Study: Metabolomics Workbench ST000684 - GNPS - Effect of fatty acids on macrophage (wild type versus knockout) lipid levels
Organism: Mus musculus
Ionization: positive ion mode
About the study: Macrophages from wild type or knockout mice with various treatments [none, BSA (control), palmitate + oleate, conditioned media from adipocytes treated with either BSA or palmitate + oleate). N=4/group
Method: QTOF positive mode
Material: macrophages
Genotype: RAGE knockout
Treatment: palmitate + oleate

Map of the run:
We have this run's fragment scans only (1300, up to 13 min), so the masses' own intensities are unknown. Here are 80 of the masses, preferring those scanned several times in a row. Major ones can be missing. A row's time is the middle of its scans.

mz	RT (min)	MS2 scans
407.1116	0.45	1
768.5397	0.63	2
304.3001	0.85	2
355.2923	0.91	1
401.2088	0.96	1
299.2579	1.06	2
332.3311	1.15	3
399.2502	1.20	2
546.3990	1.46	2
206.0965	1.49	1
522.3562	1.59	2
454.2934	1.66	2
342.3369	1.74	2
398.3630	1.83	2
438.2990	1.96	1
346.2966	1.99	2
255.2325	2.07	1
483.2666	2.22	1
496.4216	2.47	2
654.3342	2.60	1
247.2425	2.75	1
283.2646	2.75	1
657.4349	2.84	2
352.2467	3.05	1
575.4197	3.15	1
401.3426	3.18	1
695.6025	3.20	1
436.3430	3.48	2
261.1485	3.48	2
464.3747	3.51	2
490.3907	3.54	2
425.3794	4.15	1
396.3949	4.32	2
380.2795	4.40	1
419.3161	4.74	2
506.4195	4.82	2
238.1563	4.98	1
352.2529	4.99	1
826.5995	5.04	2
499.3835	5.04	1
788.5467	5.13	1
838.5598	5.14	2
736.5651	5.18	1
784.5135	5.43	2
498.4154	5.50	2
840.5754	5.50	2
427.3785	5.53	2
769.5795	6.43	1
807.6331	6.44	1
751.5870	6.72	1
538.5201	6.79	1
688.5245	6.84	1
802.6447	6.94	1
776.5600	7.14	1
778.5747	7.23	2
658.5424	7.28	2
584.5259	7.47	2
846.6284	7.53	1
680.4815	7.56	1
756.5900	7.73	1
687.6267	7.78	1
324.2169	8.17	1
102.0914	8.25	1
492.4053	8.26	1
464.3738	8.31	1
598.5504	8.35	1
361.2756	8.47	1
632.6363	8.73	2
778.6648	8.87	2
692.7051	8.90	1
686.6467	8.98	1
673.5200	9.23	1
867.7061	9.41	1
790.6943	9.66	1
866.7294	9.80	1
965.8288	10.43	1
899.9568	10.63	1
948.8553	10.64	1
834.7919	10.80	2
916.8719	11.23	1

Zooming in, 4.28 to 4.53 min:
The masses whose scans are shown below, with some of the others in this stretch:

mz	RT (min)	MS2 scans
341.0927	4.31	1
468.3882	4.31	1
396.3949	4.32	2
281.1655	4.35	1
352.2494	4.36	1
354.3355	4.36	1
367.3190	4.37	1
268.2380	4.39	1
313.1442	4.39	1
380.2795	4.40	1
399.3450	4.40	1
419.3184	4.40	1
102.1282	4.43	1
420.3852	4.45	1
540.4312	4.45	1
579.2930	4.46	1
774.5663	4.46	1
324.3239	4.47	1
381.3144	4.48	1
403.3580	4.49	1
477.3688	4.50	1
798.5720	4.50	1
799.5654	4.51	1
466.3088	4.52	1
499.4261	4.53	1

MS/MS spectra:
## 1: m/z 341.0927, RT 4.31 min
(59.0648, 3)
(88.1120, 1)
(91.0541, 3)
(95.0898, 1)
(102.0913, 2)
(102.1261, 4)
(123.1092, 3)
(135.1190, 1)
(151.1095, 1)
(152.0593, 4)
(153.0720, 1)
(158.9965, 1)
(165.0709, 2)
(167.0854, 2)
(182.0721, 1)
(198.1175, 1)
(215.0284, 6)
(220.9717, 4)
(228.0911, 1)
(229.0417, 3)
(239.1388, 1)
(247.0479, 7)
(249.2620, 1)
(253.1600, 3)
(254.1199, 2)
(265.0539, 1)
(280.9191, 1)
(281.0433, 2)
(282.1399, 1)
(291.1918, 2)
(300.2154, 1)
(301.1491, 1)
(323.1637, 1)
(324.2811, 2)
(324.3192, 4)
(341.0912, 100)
Tentative composition C19H18O4P+.

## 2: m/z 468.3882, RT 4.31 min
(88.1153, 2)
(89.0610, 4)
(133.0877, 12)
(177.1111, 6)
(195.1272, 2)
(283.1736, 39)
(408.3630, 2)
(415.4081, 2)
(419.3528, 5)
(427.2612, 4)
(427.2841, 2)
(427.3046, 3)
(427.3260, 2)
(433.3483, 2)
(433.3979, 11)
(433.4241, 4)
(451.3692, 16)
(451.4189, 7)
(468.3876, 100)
The ion is C24H54NO7+. A better scan would help confirm this.
Fragment ions: m/z 283.1736 C12H27O7+; m/z 468.3876 C24H54NO7+ precursor

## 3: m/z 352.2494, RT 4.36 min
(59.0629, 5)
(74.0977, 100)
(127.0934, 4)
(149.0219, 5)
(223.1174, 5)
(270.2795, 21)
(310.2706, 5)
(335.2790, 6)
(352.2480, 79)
The ion is C20H34NO4+. A better scan would help confirm this.

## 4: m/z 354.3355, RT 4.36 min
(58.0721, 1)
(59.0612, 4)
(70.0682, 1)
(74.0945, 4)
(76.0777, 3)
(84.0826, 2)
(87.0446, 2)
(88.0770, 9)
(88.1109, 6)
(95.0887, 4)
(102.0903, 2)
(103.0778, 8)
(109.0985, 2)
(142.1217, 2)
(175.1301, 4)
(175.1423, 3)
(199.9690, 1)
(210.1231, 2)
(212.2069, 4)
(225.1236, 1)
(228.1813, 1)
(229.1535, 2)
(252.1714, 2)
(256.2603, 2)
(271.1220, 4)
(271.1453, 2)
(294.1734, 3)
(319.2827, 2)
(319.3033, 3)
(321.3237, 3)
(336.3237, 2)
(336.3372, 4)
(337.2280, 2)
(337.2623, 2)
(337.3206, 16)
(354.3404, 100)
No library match. No confident formula. Mass differences fit H2O to 336.3237. Low-mass fragments fit 87.0446 C4H7O2+, 59.0612 C2H7N2+.

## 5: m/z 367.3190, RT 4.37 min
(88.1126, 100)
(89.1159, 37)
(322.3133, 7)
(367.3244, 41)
The ion is C21H44NaO3+. This ion alone may not settle the call. Much of the strong signal is not assigned to this ion.

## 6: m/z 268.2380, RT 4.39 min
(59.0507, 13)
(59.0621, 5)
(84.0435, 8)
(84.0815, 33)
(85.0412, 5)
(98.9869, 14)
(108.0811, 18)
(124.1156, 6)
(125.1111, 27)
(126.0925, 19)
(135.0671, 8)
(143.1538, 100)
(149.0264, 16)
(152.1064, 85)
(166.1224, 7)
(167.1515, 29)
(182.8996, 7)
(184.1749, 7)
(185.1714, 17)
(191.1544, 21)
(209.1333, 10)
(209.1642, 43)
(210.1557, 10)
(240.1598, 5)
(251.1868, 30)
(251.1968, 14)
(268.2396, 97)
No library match. Formula candidates: C15H30N3O+, score 0.12. Mass differences fit C3H9N to 209.1642. Low-mass fragments fit 143.1538 C8H19N2+, 108.0811 C7H10N+, 84.0815 C5H10N+, 84.0435 C4H6NO+.

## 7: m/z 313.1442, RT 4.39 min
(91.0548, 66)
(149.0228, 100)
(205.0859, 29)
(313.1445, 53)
[M+H]+ of C19H20O4; probably Benzyl butyl phthalate, CCCCOC(=O)c1ccccc1C(=O)OCc1ccccc1 or a near isomer.
Fragment ions: m/z 91.0548 C7H7+; m/z 149.0228 C8H5O3+; m/z 205.0859 C12H13O3+; m/z 313.1445 C19H21O4+ precursor
Ranked candidates for C19H20O4 [M+H]+: Benzyl butyl phthalate, CCCCOC(=O)c1ccccc1C(=O)OCc1ccccc1 45%; something else 55%

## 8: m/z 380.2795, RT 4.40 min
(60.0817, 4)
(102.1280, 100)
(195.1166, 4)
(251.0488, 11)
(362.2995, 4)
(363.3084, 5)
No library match. Formula candidates: C22H38NO4+, score 0.82. Assuming C22H38NO4+: peaks explained: 195.1166 C15H15+, 102.1280 C6H16N+, 60.0817 C3H10N+.

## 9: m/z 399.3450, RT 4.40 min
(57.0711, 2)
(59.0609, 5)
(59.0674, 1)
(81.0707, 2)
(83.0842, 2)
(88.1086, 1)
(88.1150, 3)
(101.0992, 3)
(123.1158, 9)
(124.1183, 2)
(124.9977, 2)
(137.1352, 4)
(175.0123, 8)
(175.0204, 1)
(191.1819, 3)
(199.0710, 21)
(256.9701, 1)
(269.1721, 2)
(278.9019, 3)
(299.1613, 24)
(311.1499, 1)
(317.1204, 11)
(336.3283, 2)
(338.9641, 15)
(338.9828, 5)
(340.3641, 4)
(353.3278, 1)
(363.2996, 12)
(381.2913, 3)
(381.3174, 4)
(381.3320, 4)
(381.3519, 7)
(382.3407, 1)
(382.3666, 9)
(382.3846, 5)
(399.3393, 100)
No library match. No confident formula. Low-mass fragments fit 123.1158 C9H15+, 81.0707 C6H9+, 59.0609 C2H7N2+.

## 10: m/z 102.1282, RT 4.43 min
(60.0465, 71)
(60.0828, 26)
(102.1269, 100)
Tentative composition C6H16N+.

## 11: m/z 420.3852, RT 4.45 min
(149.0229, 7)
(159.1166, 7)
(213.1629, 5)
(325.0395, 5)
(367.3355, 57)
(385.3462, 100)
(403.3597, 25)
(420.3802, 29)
Tentative composition C27H50NO2+. This ion alone may not settle the call.
Fragment ions: m/z 159.1166 C12H15+; m/z 213.1629 C16H21+; m/z 367.3355 C27H43+ (loss of 2 H2O + NH3); m/z 385.3462 C27H45O+ (loss of H2O + NH3); m/z 420.3802 C27H50NO2+ precursor

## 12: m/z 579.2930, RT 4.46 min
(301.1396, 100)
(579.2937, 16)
The ion is C32H44NaO8+. A better scan would help confirm this.
Fragment ions: m/z 301.1396 C16H22NaO4+; m/z 579.2937 C32H44NaO8+ precursor

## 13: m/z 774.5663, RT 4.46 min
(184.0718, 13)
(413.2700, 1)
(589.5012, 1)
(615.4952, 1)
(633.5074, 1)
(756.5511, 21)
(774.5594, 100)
Likely the lipid PC 34:2;O (C42H80NO9P, [M+H]+).
Fragment ions: m/z 413.2700 C26H37O4+; m/z 615.4952 C39H67O5+; m/z 633.5074 C39H69O6+; m/z 756.5511 C42H79NO8P+ (loss of H2O); m/z 774.5594 C42H81NO9P+ precursor

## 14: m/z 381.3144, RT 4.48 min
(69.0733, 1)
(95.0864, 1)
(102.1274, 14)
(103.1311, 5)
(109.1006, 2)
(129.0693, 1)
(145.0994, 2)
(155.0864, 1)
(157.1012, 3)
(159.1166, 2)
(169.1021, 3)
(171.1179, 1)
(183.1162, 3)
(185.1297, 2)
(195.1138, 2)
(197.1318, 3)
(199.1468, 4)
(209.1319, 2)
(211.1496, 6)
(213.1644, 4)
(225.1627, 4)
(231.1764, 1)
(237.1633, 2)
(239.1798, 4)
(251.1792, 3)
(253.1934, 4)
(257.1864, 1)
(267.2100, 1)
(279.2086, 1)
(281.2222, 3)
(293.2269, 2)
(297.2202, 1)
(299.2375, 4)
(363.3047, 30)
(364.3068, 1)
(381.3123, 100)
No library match. No confident formula. Low-mass fragments fit 159.1166 C12H15+, 157.1012 C12H13+, 109.1006 C8H13+, 102.1274 C6H16N+.

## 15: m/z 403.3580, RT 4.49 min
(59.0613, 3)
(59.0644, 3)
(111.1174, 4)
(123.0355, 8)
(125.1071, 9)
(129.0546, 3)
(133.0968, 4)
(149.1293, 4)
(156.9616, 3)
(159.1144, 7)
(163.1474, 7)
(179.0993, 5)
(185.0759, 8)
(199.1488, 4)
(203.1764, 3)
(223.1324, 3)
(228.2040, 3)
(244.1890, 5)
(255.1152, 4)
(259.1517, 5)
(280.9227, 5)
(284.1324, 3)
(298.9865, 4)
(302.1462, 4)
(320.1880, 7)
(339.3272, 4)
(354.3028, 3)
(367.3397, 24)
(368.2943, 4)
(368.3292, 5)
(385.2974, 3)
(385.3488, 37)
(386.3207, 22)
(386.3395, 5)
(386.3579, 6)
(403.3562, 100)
Tentative composition C27H47O2+.

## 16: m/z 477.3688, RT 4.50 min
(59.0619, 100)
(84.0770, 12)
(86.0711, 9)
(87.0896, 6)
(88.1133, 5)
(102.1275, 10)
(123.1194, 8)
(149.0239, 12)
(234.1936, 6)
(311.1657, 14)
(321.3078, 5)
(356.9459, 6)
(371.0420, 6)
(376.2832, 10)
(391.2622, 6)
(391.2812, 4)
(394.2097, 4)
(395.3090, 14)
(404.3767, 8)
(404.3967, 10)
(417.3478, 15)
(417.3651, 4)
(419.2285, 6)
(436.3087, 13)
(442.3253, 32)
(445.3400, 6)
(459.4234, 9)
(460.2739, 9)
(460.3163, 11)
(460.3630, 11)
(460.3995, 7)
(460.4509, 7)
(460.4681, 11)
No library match. No confident formula. Mass differences fit C2H4O2 to 417.3478. Low-mass fragments fit 102.1275 C6H16N+, 86.0711 C3H8N3+.

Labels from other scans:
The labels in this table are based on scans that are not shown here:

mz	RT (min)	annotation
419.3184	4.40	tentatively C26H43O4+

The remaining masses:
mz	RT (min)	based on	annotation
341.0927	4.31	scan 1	tentatively C19H18O4P+
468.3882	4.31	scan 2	probably C24H54NO7+
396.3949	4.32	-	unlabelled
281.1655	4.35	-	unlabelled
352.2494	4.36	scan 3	probably C20H34NO4+
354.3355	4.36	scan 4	unlabelled
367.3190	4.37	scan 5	probably C21H44NaO3+ (the spectrum may be mixed)
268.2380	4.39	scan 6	unlabelled
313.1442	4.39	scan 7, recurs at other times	likely Benzyl butyl phthalate or an isomer, C19H20O4 [M+H]+, usually a lab contaminant (perhaps background, or a peak's tail)
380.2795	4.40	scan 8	unlabelled
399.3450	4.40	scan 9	unlabelled
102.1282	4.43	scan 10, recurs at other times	tentatively C6H16N+ (perhaps background, or a peak's tail)
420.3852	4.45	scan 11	tentatively C27H50NO2+
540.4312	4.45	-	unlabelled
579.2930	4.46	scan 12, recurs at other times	probably C32H44NaO8+ (perhaps background, or a peak's tail)
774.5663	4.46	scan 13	likely PC 34:2;O, C42H80NO9P [M+H]+
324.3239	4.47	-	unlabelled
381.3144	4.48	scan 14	unlabelled
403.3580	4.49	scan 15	tentatively C27H47O2+
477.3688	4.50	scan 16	unlabelled
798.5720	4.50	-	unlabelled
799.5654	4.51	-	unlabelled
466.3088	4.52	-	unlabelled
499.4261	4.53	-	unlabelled